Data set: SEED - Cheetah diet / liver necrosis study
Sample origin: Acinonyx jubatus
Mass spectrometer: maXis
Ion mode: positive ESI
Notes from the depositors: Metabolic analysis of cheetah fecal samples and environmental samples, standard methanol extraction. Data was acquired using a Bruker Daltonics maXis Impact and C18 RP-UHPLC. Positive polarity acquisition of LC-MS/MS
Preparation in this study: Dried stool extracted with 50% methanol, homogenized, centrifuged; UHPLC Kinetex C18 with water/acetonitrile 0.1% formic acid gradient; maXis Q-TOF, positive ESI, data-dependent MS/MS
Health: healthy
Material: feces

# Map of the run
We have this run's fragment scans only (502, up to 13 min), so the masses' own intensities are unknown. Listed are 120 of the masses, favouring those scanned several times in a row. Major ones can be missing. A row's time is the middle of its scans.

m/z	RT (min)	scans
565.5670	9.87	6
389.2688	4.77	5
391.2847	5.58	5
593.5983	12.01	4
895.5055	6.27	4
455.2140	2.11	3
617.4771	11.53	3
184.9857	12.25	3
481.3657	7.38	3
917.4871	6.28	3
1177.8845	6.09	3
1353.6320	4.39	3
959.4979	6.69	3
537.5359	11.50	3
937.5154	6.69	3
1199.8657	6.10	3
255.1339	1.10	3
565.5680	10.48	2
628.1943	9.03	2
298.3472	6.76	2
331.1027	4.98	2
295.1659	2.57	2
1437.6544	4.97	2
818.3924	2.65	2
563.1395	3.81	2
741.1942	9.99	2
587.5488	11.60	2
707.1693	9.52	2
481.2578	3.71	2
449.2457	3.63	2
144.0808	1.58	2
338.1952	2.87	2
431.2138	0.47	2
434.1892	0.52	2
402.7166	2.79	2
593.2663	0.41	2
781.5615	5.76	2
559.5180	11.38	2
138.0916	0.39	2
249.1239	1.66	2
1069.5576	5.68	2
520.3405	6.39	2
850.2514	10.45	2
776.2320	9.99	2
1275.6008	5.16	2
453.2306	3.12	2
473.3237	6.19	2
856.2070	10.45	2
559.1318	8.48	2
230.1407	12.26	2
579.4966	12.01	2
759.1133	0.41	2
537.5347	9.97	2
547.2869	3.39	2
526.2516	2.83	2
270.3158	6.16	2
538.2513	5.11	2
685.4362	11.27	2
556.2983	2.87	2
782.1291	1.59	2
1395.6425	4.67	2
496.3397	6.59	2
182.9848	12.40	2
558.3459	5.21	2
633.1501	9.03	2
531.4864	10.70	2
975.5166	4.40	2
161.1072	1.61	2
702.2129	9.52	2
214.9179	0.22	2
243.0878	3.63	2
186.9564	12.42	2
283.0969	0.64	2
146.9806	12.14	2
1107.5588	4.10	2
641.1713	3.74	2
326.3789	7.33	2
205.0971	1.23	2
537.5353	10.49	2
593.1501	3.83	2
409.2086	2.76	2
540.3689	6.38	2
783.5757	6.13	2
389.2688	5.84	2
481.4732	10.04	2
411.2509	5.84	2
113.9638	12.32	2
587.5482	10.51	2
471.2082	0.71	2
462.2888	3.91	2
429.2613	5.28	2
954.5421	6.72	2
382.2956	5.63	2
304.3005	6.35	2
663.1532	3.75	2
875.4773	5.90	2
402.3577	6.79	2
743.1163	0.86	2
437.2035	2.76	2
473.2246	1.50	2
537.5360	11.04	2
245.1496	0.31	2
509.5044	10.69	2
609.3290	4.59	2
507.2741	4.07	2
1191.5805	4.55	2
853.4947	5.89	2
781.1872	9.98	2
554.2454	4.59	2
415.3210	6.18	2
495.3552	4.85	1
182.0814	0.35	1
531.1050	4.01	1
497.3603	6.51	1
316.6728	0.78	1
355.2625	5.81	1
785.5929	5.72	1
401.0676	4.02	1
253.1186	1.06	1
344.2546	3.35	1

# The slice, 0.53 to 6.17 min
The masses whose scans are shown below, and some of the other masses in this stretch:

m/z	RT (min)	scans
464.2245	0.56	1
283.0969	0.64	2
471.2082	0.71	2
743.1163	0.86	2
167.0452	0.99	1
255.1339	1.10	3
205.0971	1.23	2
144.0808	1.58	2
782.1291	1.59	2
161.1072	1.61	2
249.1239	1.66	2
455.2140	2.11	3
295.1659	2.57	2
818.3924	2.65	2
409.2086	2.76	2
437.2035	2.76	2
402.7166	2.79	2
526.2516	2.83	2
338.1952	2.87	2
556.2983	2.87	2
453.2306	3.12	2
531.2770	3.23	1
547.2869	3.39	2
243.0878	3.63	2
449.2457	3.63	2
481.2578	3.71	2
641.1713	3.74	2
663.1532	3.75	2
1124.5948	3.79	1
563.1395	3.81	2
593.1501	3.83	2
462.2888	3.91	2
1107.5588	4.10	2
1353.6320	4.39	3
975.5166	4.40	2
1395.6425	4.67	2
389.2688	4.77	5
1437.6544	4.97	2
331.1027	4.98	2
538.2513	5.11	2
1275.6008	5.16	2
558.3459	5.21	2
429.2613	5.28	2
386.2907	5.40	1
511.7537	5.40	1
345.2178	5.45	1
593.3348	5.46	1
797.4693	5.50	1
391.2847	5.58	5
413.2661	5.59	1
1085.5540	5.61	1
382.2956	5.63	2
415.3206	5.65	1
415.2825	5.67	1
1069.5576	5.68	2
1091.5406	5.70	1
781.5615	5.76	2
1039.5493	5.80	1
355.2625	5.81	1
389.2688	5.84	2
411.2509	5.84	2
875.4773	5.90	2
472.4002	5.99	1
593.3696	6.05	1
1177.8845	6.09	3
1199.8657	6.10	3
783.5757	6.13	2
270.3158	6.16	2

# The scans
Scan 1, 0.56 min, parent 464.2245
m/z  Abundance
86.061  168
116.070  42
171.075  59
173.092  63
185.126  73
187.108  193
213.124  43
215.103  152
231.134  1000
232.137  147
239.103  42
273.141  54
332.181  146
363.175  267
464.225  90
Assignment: Losses from the precursor: C5H8O4 to 332.181. By mass alone: 173.092 C7H13N2O3+, 86.061 C4H8NO+. No confident formula. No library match.

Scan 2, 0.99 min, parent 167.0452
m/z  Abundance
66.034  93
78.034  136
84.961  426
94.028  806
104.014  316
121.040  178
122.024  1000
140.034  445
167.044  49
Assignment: Likely 6-carbamoylpyridine-2-carboxylic acid, NC(=O)c1cccc(C(=O)O)n1 (C7H6N2O3, [M+H]+). Likely class: Pyridines and derivatives.
Ranked candidates for C7H6N2O3 [M+H]+:
0.77 6-carbamoylpyridine-2-carboxylic acid, NC(=O)c1cccc(C(=O)O)n1
0.23 other
Peak assignments:
66.034: C4H4N+ loss of C3H3NO3
78.034: C5H4N+ loss of C2H3NO3
94.028: C5H4NO+ loss of C2H3NO2
121.040: C6H5N2O+ loss of CH2O2
122.024: C6H4NO2+ loss of CH3NO
140.034: C6H6NO3+ loss of HCN
167.044: C7H7N2O3+ (precursor)

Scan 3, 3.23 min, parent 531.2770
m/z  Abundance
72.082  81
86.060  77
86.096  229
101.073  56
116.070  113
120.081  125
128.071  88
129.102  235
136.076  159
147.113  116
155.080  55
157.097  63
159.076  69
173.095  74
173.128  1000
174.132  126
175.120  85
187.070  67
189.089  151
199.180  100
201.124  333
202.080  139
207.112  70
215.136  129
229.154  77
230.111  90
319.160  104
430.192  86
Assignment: Tentative composition C25H40N4NaO7+. Another ion of the same compound would help confirm this.
Peak assignments:
86.060: C4H8NO+
86.096: C5H12N+
120.081: C8H10N+
128.071: C6H10NO2+
129.102: C6H13N2O+
136.076: C8H10NO+
147.113: C6H15N2O2+
155.080: C5H12N2NaO2+
157.097: C7H13N2O2+
159.076: C6H11N2O3+
173.128: C8H17N2O2+
175.120: C9H16N2Na+
187.070: C5H12N2NaO4+
189.089: C10H14NaO2+
201.124: C9H17N2O3+
202.080: C5H13N3NaO4+
207.112: C9H16N2NaO2+
215.136: C8H20N2NaO3+
229.154: C11H21N2O3+
230.111: C7H17N3NaO4+
319.160: C10H24N4NaO6+

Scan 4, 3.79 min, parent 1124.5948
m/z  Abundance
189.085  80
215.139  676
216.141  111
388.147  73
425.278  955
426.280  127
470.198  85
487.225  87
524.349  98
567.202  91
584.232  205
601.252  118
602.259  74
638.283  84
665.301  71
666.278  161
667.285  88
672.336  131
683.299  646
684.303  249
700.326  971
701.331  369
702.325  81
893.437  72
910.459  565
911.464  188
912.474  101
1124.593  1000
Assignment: No confident formula. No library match.

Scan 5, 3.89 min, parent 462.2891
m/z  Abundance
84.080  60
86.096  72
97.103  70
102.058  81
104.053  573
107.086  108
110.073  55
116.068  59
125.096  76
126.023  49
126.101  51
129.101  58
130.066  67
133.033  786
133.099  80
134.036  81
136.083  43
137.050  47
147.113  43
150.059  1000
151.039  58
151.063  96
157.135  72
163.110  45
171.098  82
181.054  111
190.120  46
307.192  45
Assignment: Tentative composition C23H44NO6S+.
Peak assignments:
84.080: C5H10N+
86.096: C5H12N+
104.053: C4H10NS+
107.086: C8H11+
125.096: C8H13O+
126.023: C2H8NO3S+
130.066: C9H8N+
133.033: C5H9O2S+
150.059: C5H12NO2S+
151.039: C8H7O3+
181.054: C6H13O4S+

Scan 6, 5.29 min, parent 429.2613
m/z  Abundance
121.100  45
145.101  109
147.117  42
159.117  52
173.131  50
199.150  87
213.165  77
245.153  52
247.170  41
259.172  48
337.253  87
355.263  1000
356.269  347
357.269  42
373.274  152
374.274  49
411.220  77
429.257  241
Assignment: Tentatively 3-Dehydrocholic acid, CC(CCC(=O)O)C1CCC2C3C(O)CC4CC(=O)CCC4(C)C3CC(O)C12C or a related isomer (C24H38O5, [M+Na]+). A better scan would help confirm this.
Ranked candidates for C24H38O5 [M+Na]+:
0.32 3-Dehydrocholic acid, CC(CCC(=O)O)C1CCC2C3C(O)CC4CC(=O)CCC4(C)C3CC(O)C12C
0.03 CC(CCC(=O)O)C1CCC2C3CCC4CC(O)CC(=O)C4(C)C3CC(O)C12C
0.03 CC(CCC(=O)O)C1CC(O)C2=C3CCC4CC(O)CCC4(C)C3CC(O)C21C
0.62 other
Peak assignments:
145.101: C11H13+
147.117: C11H15+
159.117: C12H15+
213.165: C16H21+
245.153: C16H21O2+ loss of C8H17NaO3
247.170: C16H23O2+ loss of C8H15NaO3
337.253: C24H33O+
355.263: C24H35O2+

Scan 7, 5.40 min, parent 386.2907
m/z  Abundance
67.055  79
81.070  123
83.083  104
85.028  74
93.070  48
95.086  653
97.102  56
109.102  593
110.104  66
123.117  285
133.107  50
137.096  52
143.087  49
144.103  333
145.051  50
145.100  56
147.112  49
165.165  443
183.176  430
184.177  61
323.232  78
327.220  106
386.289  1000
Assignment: Ion C21H40NO5+, likely [M+H]+ of C21H39NO5; structure open.
Peak assignments:
67.055: C5H7+
81.070: C6H9+
85.028: C4H5O2+
93.070: C7H9+
95.086: C7H11+
97.102: C7H13+
109.102: C8H13+
123.117: C9H15+
137.096: C9H13O+
143.087: C11H11+
144.103: C7H14NO2+
165.165: C12H21+
183.176: C12H23O+
386.289: C21H40NO5+ (precursor)

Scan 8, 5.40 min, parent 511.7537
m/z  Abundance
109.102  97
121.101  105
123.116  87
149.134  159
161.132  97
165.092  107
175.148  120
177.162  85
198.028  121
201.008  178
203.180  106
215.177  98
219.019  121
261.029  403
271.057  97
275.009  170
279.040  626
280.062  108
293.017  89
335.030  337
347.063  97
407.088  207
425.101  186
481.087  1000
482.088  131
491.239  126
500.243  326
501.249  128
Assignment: By mass alone: 165.092 C10H13O2+. No confident formula. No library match.

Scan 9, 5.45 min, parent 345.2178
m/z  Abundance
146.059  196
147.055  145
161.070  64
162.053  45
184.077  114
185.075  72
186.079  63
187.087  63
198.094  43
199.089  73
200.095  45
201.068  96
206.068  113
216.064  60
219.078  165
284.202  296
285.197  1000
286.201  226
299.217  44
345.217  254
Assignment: Losses from the precursor: C2H4O2 to 285.197. Tentative formulas, best first: C20H29N2O3+, score 0.70. Top candidate: [M+H]+ of C20H28N2O3. If C20H29N2O3+: assigned ions: 285.197 C18H25N2O+, 284.202 C19H26NO+, 219.078 C11H11N2O3+, 187.087 C11H11N2O+, 147.055 C8H7N2O+. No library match.

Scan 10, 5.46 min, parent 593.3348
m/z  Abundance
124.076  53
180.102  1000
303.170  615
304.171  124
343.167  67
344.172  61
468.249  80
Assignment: [M+H]+ of C33H44N4O6; best candidate, uncertain: Urobilinogen, CCC1=C(C)C(Cc2[nH]c(Cc3[nH]c(CC4NC(=O)C(C)=C4CC)c(C)c3CCC(=O)O)c(CCC(=O)O)c2C)NC1=O. Likely class: Tetrapyrroles and derivatives.
Ranked candidates for C33H44N4O6 [M+H]+:
0.65 Urobilinogen, CCC1=C(C)C(Cc2[nH]c(Cc3[nH]c(CC4NC(=O)C(C)=C4CC)c(C)c3CCC(=O)O)c(CCC(=O)O)c2C)NC1=O
0.06 CCC1=C(C)C(Cc2[nH]c(Cc3[nH]c(CC4NC(=O)C(CC)=C4C)c(C)c3CCC(=O)O)c(CCC(=O)O)c2C)NC1=O
0.29 other
Peak assignments:
124.076: C7H10NO+
180.102: C10H14NO2+
303.170: C17H23N2O3+
343.167: C19H23N2O4+
468.249: C26H34N3O5+ loss of C7H11NO

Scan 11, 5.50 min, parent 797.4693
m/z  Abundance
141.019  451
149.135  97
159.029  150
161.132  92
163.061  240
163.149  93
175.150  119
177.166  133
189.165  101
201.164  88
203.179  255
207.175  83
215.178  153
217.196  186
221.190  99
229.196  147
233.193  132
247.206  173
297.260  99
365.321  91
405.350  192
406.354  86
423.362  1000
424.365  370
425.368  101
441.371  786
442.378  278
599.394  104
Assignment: Tentatively Soyasaponin III, CC1(C)CC(O)C2(C)CCC3(C)C(=CCC4C5(C)CCC(OC6OC(C(=O)O)C(O)C(O)C6OC6OC(CO)C(O)C(O)C6O)C(C)(CO)C5CCC43C)C2C1 or a related isomer (C42H68O14, [M+H]+). Likely class: Prenol lipids.
Peak assignments:
141.019: C6H5O4+
159.029: C6H7O5+
161.132: C12H17+
163.061: C6H11O5+
163.149: C12H19+
189.165: C14H21+
201.164: C15H21+
203.179: C15H23+
207.175: C14H23O+
217.196: C16H25+
221.190: C15H25O+
229.196: C17H25+
247.206: C17H27O+
365.321: C27H41+
423.362: C30H47O+
599.394: C36H55O7+ loss of C6H14O7

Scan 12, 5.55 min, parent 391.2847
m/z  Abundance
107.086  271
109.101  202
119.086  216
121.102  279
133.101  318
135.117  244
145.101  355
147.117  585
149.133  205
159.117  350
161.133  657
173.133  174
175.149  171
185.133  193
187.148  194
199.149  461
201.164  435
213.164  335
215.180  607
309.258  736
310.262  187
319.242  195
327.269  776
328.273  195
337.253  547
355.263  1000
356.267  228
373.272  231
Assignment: [M+H]+ of 12-Ketolithocholic acid (C24H38O4); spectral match. CC(CCC(=O)O)C1CCC2C3CCC4CC(O)CCC4(C)C3CC(=O)C12C. Compound class: Lipids and lipid-like molecules > Steroids and steroid derivatives.
Peak assignments:
107.086: C8H11+
109.101: C8H13+
119.086: C9H11+
121.102: C9H13+
133.101: C10H13+
135.117: C10H15+
145.101: C11H13+
147.117: C11H15+
149.133: C11H17+
159.117: C12H15+
161.133: C12H17+
173.133: C13H17+
175.149: C13H19+
185.133: C14H17+
187.148: C14H19+
199.149: C15H19+ loss of C9H20O4
201.164: C15H21+ loss of C9H18O4
213.164: C16H21+ loss of C8H18O4
215.180: C16H23+ loss of C8H16O4
309.258: C23H33+
319.242: C24H31+
327.269: C23H35O+ loss of CH2O2 + H2O
337.253: C24H33O+ loss of 3 H2O
355.263: C24H35O2+ loss of 2 H2O

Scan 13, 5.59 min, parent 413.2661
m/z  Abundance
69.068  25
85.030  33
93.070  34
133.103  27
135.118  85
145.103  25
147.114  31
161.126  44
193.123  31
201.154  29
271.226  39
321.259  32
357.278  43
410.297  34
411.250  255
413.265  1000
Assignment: Elutes with scan 12, and together they fit one molecule, C24H38O4, as [M+H]+ there and [M+Na]+ here. The ion is then C24H38NaO4+.

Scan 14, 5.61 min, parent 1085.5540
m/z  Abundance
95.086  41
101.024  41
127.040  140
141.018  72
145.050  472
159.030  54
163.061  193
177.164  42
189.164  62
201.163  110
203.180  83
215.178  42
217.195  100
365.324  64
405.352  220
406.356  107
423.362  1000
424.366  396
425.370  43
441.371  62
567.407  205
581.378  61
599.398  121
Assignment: Tentatively CC1=C(O)C(=O)CC(OC2CC(C)(C)CC3C4=CCC5C6(C)CCC(OC7OC(C(=O)O)C(O)C(O)C7OC7OC(CO)C(O)C(O)C7OC7OC(CO)C(O)C(O)C7O)C(C)(CO)C6CCC5(C)C4(C)CCC23C)O1 or a related isomer (C54H84O22, [M+H]+). Likely class: Prenol lipids.
Peak assignments:
95.086: C7H11+
101.024: C4H5O3+
127.040: C6H7O3+
141.018: C6H5O4+
145.050: C6H9O4+
163.061: C6H11O5+
177.164: C13H21+
189.164: C14H21+
201.163: C15H21+
203.180: C15H23+
217.195: C16H25+
405.352: C30H45+
423.362: C30H47O+
599.398: C36H55O7+

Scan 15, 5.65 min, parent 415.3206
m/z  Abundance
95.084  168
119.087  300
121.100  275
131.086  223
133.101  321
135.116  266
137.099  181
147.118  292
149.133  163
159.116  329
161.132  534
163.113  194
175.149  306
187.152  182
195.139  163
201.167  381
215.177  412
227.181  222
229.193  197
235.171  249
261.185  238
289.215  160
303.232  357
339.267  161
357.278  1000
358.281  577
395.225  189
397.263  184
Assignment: Ion formula C27H43O3+; adduct and structure open. A better scan would help confirm this.

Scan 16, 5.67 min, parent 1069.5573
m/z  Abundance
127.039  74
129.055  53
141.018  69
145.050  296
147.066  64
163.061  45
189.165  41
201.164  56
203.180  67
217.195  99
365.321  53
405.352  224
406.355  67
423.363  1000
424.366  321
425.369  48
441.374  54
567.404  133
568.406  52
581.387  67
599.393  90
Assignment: Likely Soyasaponin bg, CC1=C(O)C(=O)CC(OC2CC(C)(C)CC3C4=CCC5C6(C)CCC(OC7OC(C(=O)O)C(O)C(O)C7OC7OC(CO)C(O)C(O)C7OC7OC(C)C(O)C(O)C7O)C(C)(CO)C6CCC5(C)C4(C)CCC23C)O1 or a close isomer (C54H84O21, [M+H]+).
Peak assignments:
127.039: C6H7O3+
129.055: C6H9O3+
141.018: C6H5O4+
145.050: C6H9O4+
147.066: C6H11O4+
163.061: C6H11O5+
201.164: C15H21+
203.180: C15H23+
217.195: C16H25+
365.321: C27H41+
405.352: C30H45+
423.363: C30H47O+
441.374: C30H49O2+
599.393: C36H55O7+

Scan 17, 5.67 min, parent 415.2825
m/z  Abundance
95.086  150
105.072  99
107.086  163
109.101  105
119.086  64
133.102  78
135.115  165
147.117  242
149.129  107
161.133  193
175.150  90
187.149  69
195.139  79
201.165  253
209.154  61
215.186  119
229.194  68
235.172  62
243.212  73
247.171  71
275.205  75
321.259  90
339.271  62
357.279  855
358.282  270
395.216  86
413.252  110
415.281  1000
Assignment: Likely ChenoDeoxyCholic acid, CC(CCC(=O)O)C1CCC2C3C(O)CC4CC(O)CCC4(C)C3CCC12C or a close isomer (C24H40O4, [M+Na]+). Likely class: Steroids and steroid derivatives.
Peak assignments:
95.086: C7H11+
107.086: C8H11+
109.101: C8H13+
119.086: C9H11+
133.102: C10H13+
147.117: C11H15+
161.133: C12H17+
187.149: C14H19+
195.139: C12H19O2+
201.165: C15H21+
209.154: C13H21O2+
247.171: C16H23O2+ loss of C8H17NaO2
321.259: C24H33+
357.279: C24H37O2+
415.281: C24H40NaO4+ (precursor)

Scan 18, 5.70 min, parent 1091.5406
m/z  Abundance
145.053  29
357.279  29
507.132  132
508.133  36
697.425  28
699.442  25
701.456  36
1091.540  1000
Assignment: Elutes with scan 16, and together they fit one molecule, C54H84O21, as [M+H]+ there and [M+Na]+ here. Tentatively Soyasaponin bg, CC1=C(O)C(=O)CC(OC2CC(C)(C)CC3C4=CCC5C6(C)CCC(OC7OC(C(=O)O)C(O)C(O)C7OC7OC(CO)C(O)C(O)C7OC7OC(C)C(O)C(O)C7O)C(C)(CO)C6CCC5(C)C4(C)CCC23C)O1 or a related isomer (C54H84O21, [M+Na]+).
Ranked candidates for C54H84O21 [M+Na]+:
0.28 Soyasaponin bg, CC1=C(O)C(=O)CC(OC2CC(C)(C)CC3C4=CCC5C6(C)CCC(OC7OC(C(=O)O)C(O)C(O)C7OC7OC(CO)C(O)C(O)C7OC7OC(C)C(O)C(O)C7O)C(C)(CO)C6CCC5(C)C4(C)CCC23C)O1
0.72 other
Peak assignments:
357.279: C24H37O2+
507.132: C18H28NaO15+
1091.540: C54H84NaO21+ (precursor)

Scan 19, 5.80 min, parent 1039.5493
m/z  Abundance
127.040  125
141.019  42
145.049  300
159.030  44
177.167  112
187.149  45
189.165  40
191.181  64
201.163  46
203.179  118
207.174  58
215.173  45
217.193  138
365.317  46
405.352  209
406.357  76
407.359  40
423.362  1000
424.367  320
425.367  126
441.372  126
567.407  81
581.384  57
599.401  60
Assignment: Likely 3-Rha(1-2)Ara(1-2)GluA-22-DDMP Soyasaponenol B (NMR), CC1=C(O)C(=O)CC(OC2CC(C)(C)CC3C4=CCC5C6(C)CCC(OC7OC(C(=O)O)C(O)C(O)C7OC7OCC(O)C(O)C7OC7OC(C)C(O)C(O)C7O)C(C)(CO)C6CCC5(C)C4(C)CCC23C)O1 or a close isomer (C53H82O20, [M+H]+). Likely class: Organooxygen compounds.
Peak assignments:
127.040: C6H7O3+
141.019: C6H5O4+
145.049: C6H9O4+
187.149: C14H19+
203.179: C15H23+
207.174: C14H23O+
405.352: C30H45+
423.362: C30H47O+
441.372: C30H49O2+
581.384: C36H53O6+
599.401: C29H59O12+

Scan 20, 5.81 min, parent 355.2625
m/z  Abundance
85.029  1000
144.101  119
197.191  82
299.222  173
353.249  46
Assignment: Tentative composition C24H35O2+. Possibly formed in the source.
Peak assignments:
85.029: C4H5O2+

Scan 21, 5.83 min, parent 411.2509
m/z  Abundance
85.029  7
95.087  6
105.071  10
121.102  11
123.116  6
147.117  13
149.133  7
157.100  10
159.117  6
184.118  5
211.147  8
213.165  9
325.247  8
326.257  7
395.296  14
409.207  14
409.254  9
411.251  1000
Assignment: Tentative composition C24H36NaO4+.

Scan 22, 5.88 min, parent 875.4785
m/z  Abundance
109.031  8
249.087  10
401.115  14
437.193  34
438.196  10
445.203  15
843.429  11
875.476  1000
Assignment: Ion C45H72NaO15+, likely [M+Na]+ of C45H72O15; structure open. Likely class: Prenol lipids. Another ion of the same compound would help confirm this.
Peak assignments:
437.193: C24H30NaO6+
445.203: C28H29O5+
875.476: C45H72NaO15+ (precursor)

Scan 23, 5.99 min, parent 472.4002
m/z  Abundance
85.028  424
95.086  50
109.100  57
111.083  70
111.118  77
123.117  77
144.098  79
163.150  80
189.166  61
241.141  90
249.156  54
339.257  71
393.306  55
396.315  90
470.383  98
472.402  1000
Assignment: Tentative composition C27H54NO5+.

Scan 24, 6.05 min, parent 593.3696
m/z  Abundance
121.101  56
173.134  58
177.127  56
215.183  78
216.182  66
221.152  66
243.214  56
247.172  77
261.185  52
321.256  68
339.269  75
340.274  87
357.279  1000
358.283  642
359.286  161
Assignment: Tentative composition C33H53O9+. A better scan would help confirm this.
Peak assignments:
121.101: C9H13+
173.134: C13H17+
177.127: C12H17O+
261.185: C17H25O2+
339.269: C24H35O+
357.279: C24H37O2+

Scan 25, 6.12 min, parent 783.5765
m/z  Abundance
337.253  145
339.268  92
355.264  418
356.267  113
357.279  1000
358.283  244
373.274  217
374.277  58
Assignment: Tentatively CC(CCC(=O)O)C1CCC2C3C(O)CC4CC(OC(=O)CCC(C)C5CCC6C7C(O)CC8CC(O)CCC8(C)C7CC(O)C56C)CCC4(C)C3CCC12C or a related isomer (C48H78O8, [M+H]+).
Ranked candidates for C48H78O8 [M+H]+:
0.38 CC(CCC(=O)O)C1CCC2C3C(O)CC4CC(OC(=O)CCC(C)C5CCC6C7C(O)CC8CC(O)CCC8(C)C7CC(O)C56C)CCC4(C)C3CCC12C
0.10 CC(CCC(=O)OC1CCC2(C)C(C1)CC(O)C1C2CC(O)C2(C)C(C(C)CCC(=O)O)CCC12)C1CCC2C3CCC4CC(O)CCC4(C)C3CC(O)C12C
0.07 CC(CCC(=O)OC1CCC2(C)C(C1)CC(O)C1C2CC(O)C2(C)C(C(C)CCC(=O)O)CCC12)C1CCC2C3C(O)CC4CC(O)CCC4(C)C3CCC12C
0.45 other
Peak assignments:
337.253: C24H33O+
339.268: C24H35O+
355.264: C24H35O2+
357.279: C24H37O2+
373.274: C24H37O3+

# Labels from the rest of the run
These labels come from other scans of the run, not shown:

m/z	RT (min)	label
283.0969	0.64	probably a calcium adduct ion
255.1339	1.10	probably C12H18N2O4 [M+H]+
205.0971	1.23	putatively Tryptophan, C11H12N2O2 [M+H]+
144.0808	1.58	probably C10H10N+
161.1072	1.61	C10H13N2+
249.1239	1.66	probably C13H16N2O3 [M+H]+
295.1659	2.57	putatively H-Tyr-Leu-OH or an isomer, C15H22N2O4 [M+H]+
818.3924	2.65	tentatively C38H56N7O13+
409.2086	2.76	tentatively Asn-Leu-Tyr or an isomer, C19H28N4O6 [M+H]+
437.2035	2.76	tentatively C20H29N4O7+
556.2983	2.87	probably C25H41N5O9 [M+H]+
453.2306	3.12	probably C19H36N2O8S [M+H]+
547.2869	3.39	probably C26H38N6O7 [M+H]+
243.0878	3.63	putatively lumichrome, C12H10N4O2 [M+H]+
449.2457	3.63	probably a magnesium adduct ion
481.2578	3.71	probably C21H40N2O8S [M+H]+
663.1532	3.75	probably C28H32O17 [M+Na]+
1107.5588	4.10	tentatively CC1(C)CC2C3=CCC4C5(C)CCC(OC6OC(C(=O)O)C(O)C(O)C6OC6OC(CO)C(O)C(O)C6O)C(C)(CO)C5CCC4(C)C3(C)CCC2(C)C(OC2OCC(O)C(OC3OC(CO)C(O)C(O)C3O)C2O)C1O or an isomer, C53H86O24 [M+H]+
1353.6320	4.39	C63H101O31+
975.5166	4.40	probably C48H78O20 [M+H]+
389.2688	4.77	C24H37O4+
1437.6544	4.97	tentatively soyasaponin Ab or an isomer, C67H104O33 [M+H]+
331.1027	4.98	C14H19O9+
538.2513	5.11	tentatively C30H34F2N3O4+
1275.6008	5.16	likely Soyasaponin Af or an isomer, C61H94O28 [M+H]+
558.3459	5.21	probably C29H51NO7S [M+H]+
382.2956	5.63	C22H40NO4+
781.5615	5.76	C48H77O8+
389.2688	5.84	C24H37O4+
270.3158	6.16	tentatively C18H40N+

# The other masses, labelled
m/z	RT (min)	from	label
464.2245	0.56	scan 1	unknown
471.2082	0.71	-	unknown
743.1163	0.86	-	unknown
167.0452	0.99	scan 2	likely 6-carbamoylpyridine-2-carboxylic acid, C7H6N2O3 [M+H]+
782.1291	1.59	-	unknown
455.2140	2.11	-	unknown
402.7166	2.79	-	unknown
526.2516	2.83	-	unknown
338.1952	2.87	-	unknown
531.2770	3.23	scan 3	tentatively C25H40N4NaO7+
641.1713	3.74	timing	probably [M+H]+ of the molecule that gives 663.1532 (C28H32O17)
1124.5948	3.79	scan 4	unknown
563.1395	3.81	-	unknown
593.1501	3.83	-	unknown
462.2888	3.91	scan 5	tentatively C23H44NO6S+
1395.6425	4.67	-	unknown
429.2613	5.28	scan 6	tentatively 3-Dehydrocholic acid or an isomer, C24H38O5 [M+Na]+
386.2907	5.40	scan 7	probably C21H39NO5 [M+H]+
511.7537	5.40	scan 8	unknown
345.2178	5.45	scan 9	unknown
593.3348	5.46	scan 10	tentatively Urobilinogen, C33H44N4O6 [M+H]+
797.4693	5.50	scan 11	tentatively Soyasaponin III or an isomer, C42H68O14 [M+H]+
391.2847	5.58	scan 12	putatively 12-Ketolithocholic acid, C24H38O4 [M+H]+
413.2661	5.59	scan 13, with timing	probably [M+Na]+ of the molecule that gives 391.2847 (putatively 12-Ketolithocholic acid)
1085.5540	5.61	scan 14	tentatively CC1=C(O)C(=O)CC(OC2CC(C)(C)CC3C4=CCC5C6(C)CCC(OC7OC(C(=O)O)C(O)C(O)C7OC7OC(CO)C(O)C(O)C7OC7OC(CO)C(O)C(O)C7O)C(C)(CO)C6CCC5(C)C4(C)CCC23C)O1 or an isomer, C54H84O22 [M+H]+
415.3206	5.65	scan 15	probably C27H43O3+
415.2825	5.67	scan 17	likely ChenoDeoxyCholic acid or an isomer, C24H40O4 [M+Na]+
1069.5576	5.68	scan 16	likely Soyasaponin bg or an isomer, C54H84O21 [M+H]+
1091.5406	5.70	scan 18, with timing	probably [M+Na]+ of the molecule that gives 1069.5576 (likely Soyasaponin bg or an isomer)
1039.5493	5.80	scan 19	likely 3-Rha(1-2)Ara(1-2)GluA-22-DDMP Soyasaponenol B (NMR) or an isomer, C53H82O20 [M+H]+
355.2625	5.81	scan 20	tentatively C24H35O2+
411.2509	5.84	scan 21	tentatively C24H36NaO4+
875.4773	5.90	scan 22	probably C45H72O15 [M+Na]+
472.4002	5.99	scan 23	tentatively C27H54NO5+
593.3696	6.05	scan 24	tentatively C33H53O9+
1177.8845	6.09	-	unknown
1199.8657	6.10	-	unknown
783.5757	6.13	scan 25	tentatively CC(CCC(=O)O)C1CCC2C3C(O)CC4CC(OC(=O)CCC(C)C5CCC6C7C(O)CC8CC(O)CCC8(C)C7CC(O)C56C)CCC4(C)C3CCC12C or an isomer, C48H78O8 [M+H]+

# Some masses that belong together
- At 3.75 min, 2 masses probably come from one molecule, C28H32O17: 663.1532 [M+Na]+ and 641.1713 [M+H]+.
- At 5.58 min, 2 masses probably come from one molecule, putatively 12-Ketolithocholic acid (C24H38O4): 391.2847 [M+H]+ and 413.2661 [M+Na]+.
- At 5.68 min, 2 masses probably come from one molecule, likely Soyasaponin bg or an isomer (C54H84O21): 1069.5576 [M+H]+ and 1091.5406 [M+Na]+.